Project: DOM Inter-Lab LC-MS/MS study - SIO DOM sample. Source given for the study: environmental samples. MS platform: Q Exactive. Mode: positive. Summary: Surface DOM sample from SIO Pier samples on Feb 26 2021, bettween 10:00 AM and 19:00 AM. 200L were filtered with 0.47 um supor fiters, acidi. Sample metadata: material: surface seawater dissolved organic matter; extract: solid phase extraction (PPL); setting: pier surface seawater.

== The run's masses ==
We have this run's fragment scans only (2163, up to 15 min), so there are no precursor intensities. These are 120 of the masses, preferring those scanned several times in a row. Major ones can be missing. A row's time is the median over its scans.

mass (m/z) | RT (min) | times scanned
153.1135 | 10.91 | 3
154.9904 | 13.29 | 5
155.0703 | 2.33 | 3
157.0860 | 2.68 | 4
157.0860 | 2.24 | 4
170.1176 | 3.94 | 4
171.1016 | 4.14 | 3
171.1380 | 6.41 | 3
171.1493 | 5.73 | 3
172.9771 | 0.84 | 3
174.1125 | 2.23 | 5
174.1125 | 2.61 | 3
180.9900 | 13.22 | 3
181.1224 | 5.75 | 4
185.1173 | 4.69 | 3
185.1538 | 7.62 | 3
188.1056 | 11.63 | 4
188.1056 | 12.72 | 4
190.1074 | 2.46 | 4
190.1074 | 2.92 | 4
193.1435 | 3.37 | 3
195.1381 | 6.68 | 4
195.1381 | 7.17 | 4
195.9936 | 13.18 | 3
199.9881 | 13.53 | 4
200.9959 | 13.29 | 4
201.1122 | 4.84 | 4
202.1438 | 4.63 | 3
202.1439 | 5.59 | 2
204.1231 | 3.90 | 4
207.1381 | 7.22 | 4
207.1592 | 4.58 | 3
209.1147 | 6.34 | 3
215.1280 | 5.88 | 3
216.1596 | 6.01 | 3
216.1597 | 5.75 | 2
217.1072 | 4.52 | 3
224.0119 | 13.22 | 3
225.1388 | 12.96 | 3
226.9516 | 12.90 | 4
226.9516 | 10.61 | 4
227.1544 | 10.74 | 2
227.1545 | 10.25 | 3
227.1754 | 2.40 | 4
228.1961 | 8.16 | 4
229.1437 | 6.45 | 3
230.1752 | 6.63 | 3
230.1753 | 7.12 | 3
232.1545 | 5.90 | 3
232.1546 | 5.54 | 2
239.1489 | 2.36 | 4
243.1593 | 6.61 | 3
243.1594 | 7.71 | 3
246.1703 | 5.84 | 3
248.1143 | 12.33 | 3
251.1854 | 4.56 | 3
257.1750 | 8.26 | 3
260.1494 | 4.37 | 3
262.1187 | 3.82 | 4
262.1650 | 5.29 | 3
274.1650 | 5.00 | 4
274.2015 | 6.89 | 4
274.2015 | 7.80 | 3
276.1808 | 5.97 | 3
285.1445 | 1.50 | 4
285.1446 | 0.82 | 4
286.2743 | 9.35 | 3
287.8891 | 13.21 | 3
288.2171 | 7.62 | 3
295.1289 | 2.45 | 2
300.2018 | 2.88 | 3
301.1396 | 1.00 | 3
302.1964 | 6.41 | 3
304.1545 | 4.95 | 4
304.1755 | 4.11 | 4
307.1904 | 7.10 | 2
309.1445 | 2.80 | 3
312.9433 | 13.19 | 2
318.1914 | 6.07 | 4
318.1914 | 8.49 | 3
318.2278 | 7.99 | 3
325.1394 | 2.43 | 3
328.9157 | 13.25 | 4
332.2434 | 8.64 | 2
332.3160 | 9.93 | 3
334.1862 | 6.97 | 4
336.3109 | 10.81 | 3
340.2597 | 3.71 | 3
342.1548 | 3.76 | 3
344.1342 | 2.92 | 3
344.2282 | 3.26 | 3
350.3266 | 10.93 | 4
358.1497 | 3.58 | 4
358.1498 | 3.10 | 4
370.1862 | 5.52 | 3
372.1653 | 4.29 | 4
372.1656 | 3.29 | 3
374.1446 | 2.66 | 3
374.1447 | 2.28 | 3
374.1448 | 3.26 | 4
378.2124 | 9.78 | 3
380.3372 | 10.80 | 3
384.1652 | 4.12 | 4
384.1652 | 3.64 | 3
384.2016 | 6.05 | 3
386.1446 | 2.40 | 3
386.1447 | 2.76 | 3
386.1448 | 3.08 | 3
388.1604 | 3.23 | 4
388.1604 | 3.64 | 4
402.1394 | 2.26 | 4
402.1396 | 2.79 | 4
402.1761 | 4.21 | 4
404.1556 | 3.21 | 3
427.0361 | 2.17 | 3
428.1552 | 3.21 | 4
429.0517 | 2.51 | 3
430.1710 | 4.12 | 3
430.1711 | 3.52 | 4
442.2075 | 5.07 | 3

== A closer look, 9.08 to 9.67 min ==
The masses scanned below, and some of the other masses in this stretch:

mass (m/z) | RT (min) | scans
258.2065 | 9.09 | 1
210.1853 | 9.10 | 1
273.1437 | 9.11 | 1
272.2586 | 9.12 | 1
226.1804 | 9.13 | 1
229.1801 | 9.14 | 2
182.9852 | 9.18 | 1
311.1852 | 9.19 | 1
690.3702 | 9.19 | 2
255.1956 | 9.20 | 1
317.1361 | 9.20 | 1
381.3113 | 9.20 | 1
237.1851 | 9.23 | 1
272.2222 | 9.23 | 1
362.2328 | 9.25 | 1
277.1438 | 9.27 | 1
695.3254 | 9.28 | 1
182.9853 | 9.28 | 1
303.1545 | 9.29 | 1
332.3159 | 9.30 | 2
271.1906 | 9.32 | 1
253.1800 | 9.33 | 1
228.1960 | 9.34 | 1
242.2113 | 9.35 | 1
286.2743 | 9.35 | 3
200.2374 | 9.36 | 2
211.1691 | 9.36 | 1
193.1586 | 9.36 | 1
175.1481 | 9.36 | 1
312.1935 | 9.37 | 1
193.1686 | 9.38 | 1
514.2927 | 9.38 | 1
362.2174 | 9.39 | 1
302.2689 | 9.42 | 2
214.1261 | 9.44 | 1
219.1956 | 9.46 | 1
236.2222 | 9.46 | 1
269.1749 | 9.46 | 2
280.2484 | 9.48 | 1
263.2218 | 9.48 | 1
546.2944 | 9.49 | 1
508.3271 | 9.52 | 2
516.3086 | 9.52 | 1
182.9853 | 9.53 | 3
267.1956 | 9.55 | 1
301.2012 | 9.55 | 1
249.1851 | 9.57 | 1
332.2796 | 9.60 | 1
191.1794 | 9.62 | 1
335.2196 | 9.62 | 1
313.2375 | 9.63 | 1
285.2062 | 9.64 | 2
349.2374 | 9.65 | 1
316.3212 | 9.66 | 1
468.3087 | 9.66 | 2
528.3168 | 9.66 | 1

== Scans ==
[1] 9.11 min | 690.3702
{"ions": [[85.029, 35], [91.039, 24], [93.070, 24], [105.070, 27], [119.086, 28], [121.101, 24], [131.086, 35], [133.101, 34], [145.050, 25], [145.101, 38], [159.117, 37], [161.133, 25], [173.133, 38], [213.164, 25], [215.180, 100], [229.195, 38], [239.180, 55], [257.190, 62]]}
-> Ion formula probably C33H56NO14+.
Peaks: 257.190 = C18H25O+ | 239.180 = C18H23+ | 229.195 = C17H25+ | 215.180 = C16H23+ | 213.164 = C16H21+ | 173.133 = C13H17+ | 161.133 = C12H17+ | 159.117 = C12H15+ | 145.101 = C11H13+ | 145.050 = C6H9O4+ | 133.101 = C10H13+ | 131.086 = C10H11+ | 121.101 = C9H13+ | 119.086 = C9H11+ | 105.070 = C8H9+ | 93.070 = C7H9+ | 91.039 = C3H7O3+ | 85.029 = C4H5O2+

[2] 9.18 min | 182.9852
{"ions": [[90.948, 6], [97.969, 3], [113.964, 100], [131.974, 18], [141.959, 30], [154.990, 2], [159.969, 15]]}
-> Likely inorganic or metal-containing ion. Estimated probability 0.80.

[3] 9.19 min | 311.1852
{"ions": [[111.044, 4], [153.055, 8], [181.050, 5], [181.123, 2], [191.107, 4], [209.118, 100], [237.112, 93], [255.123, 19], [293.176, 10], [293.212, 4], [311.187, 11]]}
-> C17H27O5+; most likely C17H26O5 as [M+H]+. No structure assigned. Estimated probability 0.83.
Peaks: 311.187 = C17H27O5+ precursor | 255.123 = C13H19O5+ (loss of C4H8) | 237.112 = C13H17O4+ (loss of C4H10O) | 209.118 = C12H17O3+ | 191.107 = C12H15O2+ | 181.050 = C9H9O4+ | 153.055 = C8H9O3+ | 111.044 = C6H7O2+

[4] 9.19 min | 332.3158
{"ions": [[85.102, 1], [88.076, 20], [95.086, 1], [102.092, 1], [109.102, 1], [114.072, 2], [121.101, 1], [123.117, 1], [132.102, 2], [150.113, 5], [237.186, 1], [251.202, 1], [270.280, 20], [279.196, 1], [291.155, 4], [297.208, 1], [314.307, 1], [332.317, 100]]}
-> C19H42NO3+; most likely C19H41NO3 as [M+H]+. No structure assigned. Estimated probability 0.82. Class: Organonitrogen compounds.
Ranked candidates: CCCCCCCCCCCCCN(CCO)CCOCCO as [M+H]+ (in silico): 19% | tris(2-hydroxyethyl)-tridecylazanium, CCCCCCCCCCCCC[N+](CCO)(CCO)CCO as [M]+: 8% | other: 73%
Peaks: 332.317 = C19H42NO3+ precursor | 270.280 = C17H36NO+ (loss of C2H6O2) | 150.113 = C6H16NO3+ | 132.102 = C6H14NO2+ | 123.117 = C9H15+ | 121.101 = C9H13+ | 109.102 = C8H13+ | 88.076 = C4H10NO+ | 85.102 = C6H13+

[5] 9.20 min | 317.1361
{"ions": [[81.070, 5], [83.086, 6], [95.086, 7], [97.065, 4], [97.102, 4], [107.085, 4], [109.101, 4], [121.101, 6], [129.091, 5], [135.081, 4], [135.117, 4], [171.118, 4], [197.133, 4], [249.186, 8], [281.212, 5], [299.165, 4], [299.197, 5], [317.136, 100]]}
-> Ion formula probably C16H22NaO5+. The call may need more than this one scan. Estimated probability 0.75.
Peaks: 317.136 = C16H22NaO5+ precursor | 197.133 = C15H17+ | 171.118 = C13H15+ | 135.117 = C10H15+ | 135.081 = C9H11O+ | 129.091 = C7H13O2+ | 121.101 = C9H13+ | 109.101 = C8H13+ | 107.085 = C8H11+ | 97.102 = C7H13+ | 97.065 = C6H9O+ | 95.086 = C7H11+ | 83.086 = C6H11+ | 81.070 = C6H9+

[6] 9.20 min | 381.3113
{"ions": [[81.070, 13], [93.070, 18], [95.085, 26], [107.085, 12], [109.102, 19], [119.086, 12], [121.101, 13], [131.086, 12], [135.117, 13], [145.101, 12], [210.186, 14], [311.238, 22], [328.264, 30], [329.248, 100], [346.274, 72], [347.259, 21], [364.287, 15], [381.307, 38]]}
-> Ion formula probably C22H41N2O3+. The call may need more than this one scan. Estimated probability 0.64.
Peaks: 381.307 = C22H41N2O3+ precursor | 346.274 = C22H36NO2+ (loss of H2O + NH3) | 328.264 = C22H34NO+ (loss of 2 H2O + NH3) | 210.186 = C13H24NO+ | 145.101 = C11H13+ | 135.117 = C10H15+ | 131.086 = C10H11+ | 121.101 = C9H13+ | 119.086 = C9H11+ | 109.102 = C8H13+ | 107.085 = C8H11+ | 95.085 = C7H11+ | 93.070 = C7H9+ | 81.070 = C6H9+

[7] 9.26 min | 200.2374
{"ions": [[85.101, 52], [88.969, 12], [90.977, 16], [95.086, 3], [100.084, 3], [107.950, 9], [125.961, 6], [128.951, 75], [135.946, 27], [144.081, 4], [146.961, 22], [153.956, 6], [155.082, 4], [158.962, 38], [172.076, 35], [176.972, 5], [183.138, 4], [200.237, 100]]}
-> Ion formula C13H30N+; adduct and structure open. This scan alone may not settle the call. Much of the strong signal is not assigned to this ion.

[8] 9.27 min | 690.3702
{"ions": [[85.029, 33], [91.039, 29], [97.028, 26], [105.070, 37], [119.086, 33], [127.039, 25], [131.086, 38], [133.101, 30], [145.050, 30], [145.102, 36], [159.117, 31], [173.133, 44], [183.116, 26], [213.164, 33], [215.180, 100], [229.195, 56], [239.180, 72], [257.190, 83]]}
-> Ion formula probably C33H56NO14+.
Peaks: 257.190 = C18H25O+ | 239.180 = C18H23+ | 229.195 = C17H25+ | 215.180 = C16H23+ | 213.164 = C16H21+ | 183.116 = C14H15+ | 173.133 = C13H17+ | 159.117 = C12H15+ | 145.102 = C11H13+ | 145.050 = C6H9O4+ | 133.101 = C10H13+ | 131.086 = C10H11+ | 127.039 = C6H7O3+ | 119.086 = C9H11+ | 105.070 = C8H9+ | 97.028 = C5H5O2+ | 91.039 = C3H7O3+ | 85.029 = C4H5O2+

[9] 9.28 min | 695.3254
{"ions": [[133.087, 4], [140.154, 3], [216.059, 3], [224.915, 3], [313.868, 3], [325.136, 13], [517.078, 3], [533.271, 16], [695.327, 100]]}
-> Ion formula C33H52NaO14+; adduct and structure open. Another ion of the same compound would help confirm this.

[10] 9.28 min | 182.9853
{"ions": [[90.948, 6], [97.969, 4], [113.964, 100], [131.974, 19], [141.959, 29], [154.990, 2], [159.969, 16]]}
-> Likely inorganic or metal-containing ion. Estimated probability 0.80.

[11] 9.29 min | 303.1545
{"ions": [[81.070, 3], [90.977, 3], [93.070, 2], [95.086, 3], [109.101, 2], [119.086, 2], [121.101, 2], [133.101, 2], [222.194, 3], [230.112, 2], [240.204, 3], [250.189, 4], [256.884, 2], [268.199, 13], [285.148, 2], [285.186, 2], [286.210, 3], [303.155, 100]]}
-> Fragments with one fitting formula: 133.101 C10H13+, 121.101 C9H13+, 119.086 C9H11+, 109.101 C8H13+, 95.086 C7H11+, 93.070 C7H9+, 81.070 C6H9+. Formula: undetermined. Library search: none.

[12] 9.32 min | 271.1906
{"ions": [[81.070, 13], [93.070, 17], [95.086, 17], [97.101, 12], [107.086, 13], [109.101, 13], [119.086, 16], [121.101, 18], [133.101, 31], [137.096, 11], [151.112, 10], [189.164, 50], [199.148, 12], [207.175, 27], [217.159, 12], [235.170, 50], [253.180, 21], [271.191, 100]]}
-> C15H27O4+; most likely C15H26O4 as [M+H]+. No structure assigned. Estimated probability 0.86. Class: Fatty Acyls.
Peaks: 271.191 = C15H27O4+ precursor | 253.180 = C15H25O3+ (loss of H2O) | 235.170 = C15H23O2+ (loss of 2 H2O) | 217.159 = C15H21O+ (loss of 3 H2O) | 207.175 = C14H23O+ (loss of CH2O2 + H2O) | 199.148 = C15H19+ | 189.164 = C14H21+ | 151.112 = C10H15O+ | 137.096 = C9H13O+ | 133.101 = C10H13+ | 121.101 = C9H13+ | 119.086 = C9H11+ | 109.101 = C8H13+ | 107.086 = C8H11+ | 97.101 = C7H13+ | 95.086 = C7H11+ | 93.070 = C7H9+ | 81.070 = C6H9+

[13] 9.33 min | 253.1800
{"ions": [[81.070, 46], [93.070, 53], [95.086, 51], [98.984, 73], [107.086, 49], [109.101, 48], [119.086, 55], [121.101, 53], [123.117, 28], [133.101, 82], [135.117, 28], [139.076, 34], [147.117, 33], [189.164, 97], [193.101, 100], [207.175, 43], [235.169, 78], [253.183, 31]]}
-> Ion formula C15H25O3+; adduct and structure open. Estimated probability 1.00.
Peaks: 253.183 = C15H25O3+ precursor | 235.169 = C15H23O2+ (loss of H2O) | 207.175 = C14H23O+ (loss of CH2O2) | 189.164 = C14H21+ (loss of CH2O2 + H2O) | 147.117 = C11H15+ | 139.076 = C8H11O2+ | 135.117 = C10H15+ | 133.101 = C10H13+ | 123.117 = C9H15+ | 121.101 = C9H13+ | 119.086 = C9H11+ | 109.101 = C8H13+ | 107.086 = C8H11+ | 95.086 = C7H11+ | 93.070 = C7H9+ | 81.070 = C6H9+

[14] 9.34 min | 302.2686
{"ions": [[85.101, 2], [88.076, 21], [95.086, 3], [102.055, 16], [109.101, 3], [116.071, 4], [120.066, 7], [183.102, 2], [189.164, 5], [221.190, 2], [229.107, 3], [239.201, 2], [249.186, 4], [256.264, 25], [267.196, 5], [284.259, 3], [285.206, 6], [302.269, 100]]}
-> [M+H]+ of C17H35NO3; probably CCCCCCCCCCCCCNC(C(=O)O)C(C)O or a near isomer. Estimated probability 0.80. Class: Carboxylic acids and derivatives.
Ranked candidates for C17H35NO3 [M+H]+: CCCCCCCCCCCCCNC(C(=O)O)C(C)O: 41% | other: 59%
Peaks: 302.269 = C17H36NO3+ precursor | 284.259 = C17H34NO2+ (loss of H2O) | 256.264 = C16H34NO+ (loss of CH2O2) | 239.201 = C15H27O2+ | 221.190 = C15H25O+ | 189.164 = C14H21+ | 120.066 = C4H10NO3+ | 116.071 = C5H10NO2+ | 109.101 = C8H13+ | 102.055 = C4H8NO2+ | 95.086 = C7H11+ | 88.076 = C4H10NO+ | 85.101 = C6H13+

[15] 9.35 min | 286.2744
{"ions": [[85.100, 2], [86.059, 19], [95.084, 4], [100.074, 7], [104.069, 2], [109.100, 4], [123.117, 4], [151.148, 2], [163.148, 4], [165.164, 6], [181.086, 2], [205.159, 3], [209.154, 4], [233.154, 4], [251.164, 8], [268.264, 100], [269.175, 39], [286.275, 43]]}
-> C17H36NO2+; most likely C17H35NO2 as [M+H]+. No structure assigned. This scan alone may not settle the call. Estimated probability 0.80.
Peaks: 286.275 = C17H36NO2+ precursor | 268.264 = C17H34NO+ (loss of H2O)

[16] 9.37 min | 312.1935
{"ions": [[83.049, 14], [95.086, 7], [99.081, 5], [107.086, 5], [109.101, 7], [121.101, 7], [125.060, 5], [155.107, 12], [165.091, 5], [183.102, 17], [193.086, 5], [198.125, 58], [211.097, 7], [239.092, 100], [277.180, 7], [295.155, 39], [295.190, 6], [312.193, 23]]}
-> Fragments with one fitting formula: 155.107 C9H15O2+, 121.101 C9H13+, 109.101 C8H13+, 95.086 C7H11+, 83.049 C5H7O+. Formula: undetermined. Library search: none.

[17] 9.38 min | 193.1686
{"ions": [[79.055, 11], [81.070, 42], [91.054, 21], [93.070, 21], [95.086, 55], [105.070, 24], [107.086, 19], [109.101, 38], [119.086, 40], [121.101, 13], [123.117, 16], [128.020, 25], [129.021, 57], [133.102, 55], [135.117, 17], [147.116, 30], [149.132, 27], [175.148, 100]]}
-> Fragments with one fitting formula: 149.132 C11H17+, 135.117 C10H15+, 133.102 C10H13+, 123.117 C9H15+, 121.101 C9H13+, 119.086 C9H11+, 109.101 C8H13+, 107.086 C8H11+, 105.070 C8H9+, 95.086 C7H11+, 93.070 C7H9+, 91.054 C7H7+, 81.070 C6H9+, 79.055 C6H7+. Possible markers: 91.054 (benzyl or tropylium). Formula: undetermined. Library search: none.

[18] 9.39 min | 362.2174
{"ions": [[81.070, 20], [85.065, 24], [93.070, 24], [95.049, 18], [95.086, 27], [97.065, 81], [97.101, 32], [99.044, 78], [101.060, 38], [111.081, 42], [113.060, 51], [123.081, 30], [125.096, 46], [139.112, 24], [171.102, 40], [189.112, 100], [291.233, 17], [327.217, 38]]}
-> Ion formula probably C17H32NO7+. Estimated probability 0.60.
Ranked candidates for C17H28O7 [M+NH4]+: Monic acid A, CC(=CC(=O)O)CC1OCC(CC2OC2C(C)C(C)O)C(O)C1O: 30% | CC(=CC(=O)O)C(O)C1OCC(CC=CC(C)C(C)O)C(O)C1O: 12% | CC(=CC(=O)O)CC1(CC2OC2C(C)C(C)O)OCCC(O)C1O: 3% | other: 55%
Peaks: 189.112 = C9H17O4+ | 171.102 = C9H15O3+ | 139.112 = C9H15O+ | 125.096 = C8H13O+ | 123.081 = C8H11O+ | 113.060 = C6H9O2+ | 111.081 = C7H11O+ | 101.060 = C5H9O2+ | 99.044 = C5H7O2+ | 97.101 = C7H13+ | 97.065 = C6H9O+ | 95.086 = C7H11+ | 95.049 = C6H7O+ | 93.070 = C7H9+ | 85.065 = C5H9O+ | 81.070 = C6H9+

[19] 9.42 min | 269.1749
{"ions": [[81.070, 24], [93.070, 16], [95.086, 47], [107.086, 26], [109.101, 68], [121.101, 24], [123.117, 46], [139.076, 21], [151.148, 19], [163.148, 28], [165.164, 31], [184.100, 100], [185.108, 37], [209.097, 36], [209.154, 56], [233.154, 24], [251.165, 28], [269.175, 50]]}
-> Ion formula C15H25O4+; adduct and structure open. Estimated probability 0.99.
Peaks: 269.175 = C15H25O4+ precursor | 251.165 = C15H23O3+ (loss of H2O) | 233.154 = C15H21O2+ (loss of 2 H2O) | 209.154 = C13H21O2+ (loss of C2H4O2) | 165.164 = C12H21+ | 163.148 = C12H19+ | 151.148 = C11H19+ | 139.076 = C8H11O2+ | 123.117 = C9H15+ | 121.101 = C9H13+ | 109.101 = C8H13+ | 107.086 = C8H11+ | 95.086 = C7H11+ | 93.070 = C7H9+ | 81.070 = C6H9+

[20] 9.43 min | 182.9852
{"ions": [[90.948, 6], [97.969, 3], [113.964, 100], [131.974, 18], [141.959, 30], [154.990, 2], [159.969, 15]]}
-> Likely inorganic or metal-containing ion. Estimated probability 0.80.

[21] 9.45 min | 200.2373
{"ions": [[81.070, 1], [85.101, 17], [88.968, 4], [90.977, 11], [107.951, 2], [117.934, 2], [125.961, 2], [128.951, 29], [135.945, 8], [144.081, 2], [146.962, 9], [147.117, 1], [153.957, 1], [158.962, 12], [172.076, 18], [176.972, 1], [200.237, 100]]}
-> Ion formula C13H30N+; adduct and structure open.

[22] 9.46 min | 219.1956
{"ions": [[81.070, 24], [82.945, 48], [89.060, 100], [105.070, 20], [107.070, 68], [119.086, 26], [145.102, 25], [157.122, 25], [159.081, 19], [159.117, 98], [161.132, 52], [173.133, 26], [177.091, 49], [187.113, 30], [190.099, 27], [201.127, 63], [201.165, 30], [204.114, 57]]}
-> C12H27O3+; most likely C12H26O3 as [M+H]+. No structure assigned.

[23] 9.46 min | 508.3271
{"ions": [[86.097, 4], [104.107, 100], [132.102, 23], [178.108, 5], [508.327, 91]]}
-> [M+H]+ of C28H45NO7; probably CCC=CCC=CCC=CCC=CCC=CCC(=O)OCC(O)COC(OCC[N+](C)(C)C)C(=O)[O-] or a near isomer. Estimated probability 0.71.
Peaks: 508.327 = C28H46NO7+ precursor | 178.108 = C7H16NO4+ | 132.102 = C6H14NO2+ | 104.107 = C5H14NO+ | 86.097 = C5H12N+

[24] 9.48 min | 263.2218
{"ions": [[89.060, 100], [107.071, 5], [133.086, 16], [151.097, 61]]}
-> Likely 2-[2-(2-octoxyethoxy)ethoxy]ethanol, CCCCCCCCOCCOCCOCCO (C14H30O4, [M+H]+). Estimated probability 0.77. Class: Organooxygen compounds.
Ranked candidates for C14H30O4 [M+H]+: 2-[2-(2-octoxyethoxy)ethoxy]ethanol, CCCCCCCCOCCOCCOCCO: 77% | 2-[2-[2-(2-ethylhexoxy)ethoxy]ethoxy]ethanol, CCCCC(CC)COCCOCCOCCO: 3% | other: 20%
Peaks: 151.097 = C6H15O4+ from *OCCOCCOCCO | 107.071 = C4H11O3+ from *OCCOCCO

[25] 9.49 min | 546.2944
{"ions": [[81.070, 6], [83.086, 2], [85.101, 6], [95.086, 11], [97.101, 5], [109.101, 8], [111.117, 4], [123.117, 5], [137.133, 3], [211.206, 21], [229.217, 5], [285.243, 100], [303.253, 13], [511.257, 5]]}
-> Tentatively the lipid SQMG 14:0 (C23H44O11S, [M+NH4]+). Estimated probability 0.67.
Peaks: 511.257 = C23H43O10S+ (loss of H2O + NH3) | 303.253 = C17H35O4+ | 285.243 = C17H33O3+ | 229.217 = C14H29O2+ | 211.206 = C14H27O+ | 123.117 = C9H15+ | 111.117 = C8H15+ | 109.101 = C8H13+ | 97.101 = C7H13+ | 95.086 = C7H11+ | 85.101 = C6H13+ | 81.070 = C6H9+

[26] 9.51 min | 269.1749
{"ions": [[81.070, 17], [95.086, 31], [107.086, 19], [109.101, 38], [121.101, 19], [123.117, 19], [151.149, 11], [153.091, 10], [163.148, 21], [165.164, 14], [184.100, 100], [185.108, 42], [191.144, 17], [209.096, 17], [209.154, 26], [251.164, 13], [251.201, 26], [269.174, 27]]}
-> Ion formula C15H25O4+; adduct and structure open. Estimated probability 0.99.
Peaks: 269.174 = C15H25O4+ precursor | 251.164 = C15H23O3+ (loss of H2O) | 209.154 = C13H21O2+ (loss of C2H4O2) | 191.144 = C13H19O+ (loss of C2H6O3) | 165.164 = C12H21+ | 163.148 = C12H19+ | 153.091 = C9H13O2+ | 151.149 = C11H19+ | 123.117 = C9H15+ | 121.101 = C9H13+ | 109.101 = C8H13+ | 107.086 = C8H11+ | 95.086 = C7H11+ | 81.070 = C6H9+

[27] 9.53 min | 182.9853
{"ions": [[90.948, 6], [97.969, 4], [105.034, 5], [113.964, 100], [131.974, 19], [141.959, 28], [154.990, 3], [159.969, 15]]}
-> Likely inorganic or metal-containing ion. Estimated probability 0.80.

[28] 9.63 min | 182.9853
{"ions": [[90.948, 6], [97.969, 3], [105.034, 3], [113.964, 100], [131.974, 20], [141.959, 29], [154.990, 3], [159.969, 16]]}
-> Likely inorganic or metal-containing ion. Estimated probability 0.80.

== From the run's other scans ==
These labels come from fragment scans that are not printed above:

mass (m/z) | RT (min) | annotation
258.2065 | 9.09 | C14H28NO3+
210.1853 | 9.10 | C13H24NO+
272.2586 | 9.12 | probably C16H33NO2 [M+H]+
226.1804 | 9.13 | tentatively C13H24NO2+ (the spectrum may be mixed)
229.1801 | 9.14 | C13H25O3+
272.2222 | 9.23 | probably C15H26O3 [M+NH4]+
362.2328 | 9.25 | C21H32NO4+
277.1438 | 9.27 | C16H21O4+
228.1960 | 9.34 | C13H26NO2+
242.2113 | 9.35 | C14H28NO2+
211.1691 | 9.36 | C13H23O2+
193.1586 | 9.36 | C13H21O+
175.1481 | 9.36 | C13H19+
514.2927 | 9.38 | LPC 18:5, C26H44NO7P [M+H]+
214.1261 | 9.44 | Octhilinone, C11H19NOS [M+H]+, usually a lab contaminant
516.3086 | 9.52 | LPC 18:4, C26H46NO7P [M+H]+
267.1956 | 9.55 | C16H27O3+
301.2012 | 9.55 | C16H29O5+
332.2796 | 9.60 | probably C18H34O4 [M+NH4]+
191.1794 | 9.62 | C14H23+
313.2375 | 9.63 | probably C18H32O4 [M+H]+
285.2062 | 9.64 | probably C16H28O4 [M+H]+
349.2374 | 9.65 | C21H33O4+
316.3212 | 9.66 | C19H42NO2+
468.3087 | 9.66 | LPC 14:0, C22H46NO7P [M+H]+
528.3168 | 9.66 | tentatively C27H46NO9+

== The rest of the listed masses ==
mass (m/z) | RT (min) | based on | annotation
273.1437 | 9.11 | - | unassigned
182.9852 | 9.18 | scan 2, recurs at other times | probably an inorganic or metal-containing ion (perhaps background, or a peak's tail)
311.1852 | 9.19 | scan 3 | probably C17H26O5 [M+H]+
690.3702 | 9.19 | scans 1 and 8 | tentatively C33H56NO14+
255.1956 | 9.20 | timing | probably [M+H]+ of the molecule that gives 272.2222 (C15H26O3)
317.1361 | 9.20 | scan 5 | tentatively C16H22NaO5+
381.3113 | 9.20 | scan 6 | tentatively C22H41N2O3+
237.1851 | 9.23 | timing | probably [M+H-H2O]+ of the molecule that gives 272.2222 (C15H26O3)
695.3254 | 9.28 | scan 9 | probably C33H52NaO14+
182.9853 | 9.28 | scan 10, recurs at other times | probably an inorganic or metal-containing ion (perhaps background, or a peak's tail)
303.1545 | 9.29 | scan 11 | unassigned
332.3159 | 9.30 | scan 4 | probably C19H41NO3 [M+H]+
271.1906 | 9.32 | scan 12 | probably C15H26O4 [M+H]+
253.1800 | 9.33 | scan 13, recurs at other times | C15H25O3+ (perhaps background, or a peak's tail)
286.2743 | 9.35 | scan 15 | probably C17H35NO2 [M+H]+
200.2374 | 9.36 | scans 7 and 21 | probably C13H30N+ (the spectrum may be mixed)
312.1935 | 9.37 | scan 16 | unassigned
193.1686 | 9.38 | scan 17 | unassigned
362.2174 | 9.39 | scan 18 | tentatively C17H32NO7+
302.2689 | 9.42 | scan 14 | likely CCCCCCCCCCCCCNC(C(=O)O)C(C)O or an isomer, C17H35NO3 [M+H]+
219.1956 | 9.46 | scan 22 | probably C12H26O3 [M+H]+
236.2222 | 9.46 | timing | probably [M+NH4]+ of the molecule that gives 219.1956 (C12H26O3)
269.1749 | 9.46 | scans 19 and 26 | C15H25O4+
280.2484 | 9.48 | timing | probably [M+NH4]+ of the molecule that gives 263.2218 (likely 2-[2-(2-octoxyethoxy)ethoxy]ethanol), usually a lab contaminant
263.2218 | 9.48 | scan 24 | likely 2-[2-(2-octoxyethoxy)ethoxy]ethanol, C14H30O4 [M+H]+, usually a lab contaminant
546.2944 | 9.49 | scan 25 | tentatively SQMG 14:0, C23H44O11S [M+NH4]+
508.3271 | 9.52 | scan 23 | likely CCC=CCC=CCC=CCC=CCC=CCC(=O)OCC(O)COC(OCC[N+](C)(C)C)C(=O)[O-] or an isomer, C28H45NO7 [M+H]+
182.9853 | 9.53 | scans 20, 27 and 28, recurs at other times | probably an inorganic or metal-containing ion (perhaps background, or a peak's tail)
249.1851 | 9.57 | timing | probably [M+H-2H2O]+ of the molecule that gives 285.2062 (C16H28O4)
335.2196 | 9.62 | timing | probably [M+Na]+ of the molecule that gives 313.2375 (C18H32O4)

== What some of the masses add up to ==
- At 9.23 min, 3 masses probably come from one molecule, C15H26O3: 272.2222 [M+NH4]+, 255.1956 [M+H]+ and 237.1851 [M+H-H2O]+.
- At 9.46 min, 2 masses probably come from one molecule, C12H26O3: 219.1956 [M+H]+ and 236.2222 [M+NH4]+.
- At 9.48 min, 2 masses probably come from one molecule, likely 2-[2-(2-octoxyethoxy)ethoxy]ethanol (C14H30O4), usually a lab contaminant: 263.2218 [M+H]+ and 280.2484 [M+NH4]+.
- At 9.63 min, 2 masses probably come from one molecule, C18H32O4: 313.2375 [M+H]+ and 335.2196 [M+Na]+.
- At 9.64 min, 2 masses probably come from one molecule, C16H28O4: 285.2062 [M+H]+ and 249.1851 [M+H-2H2O]+.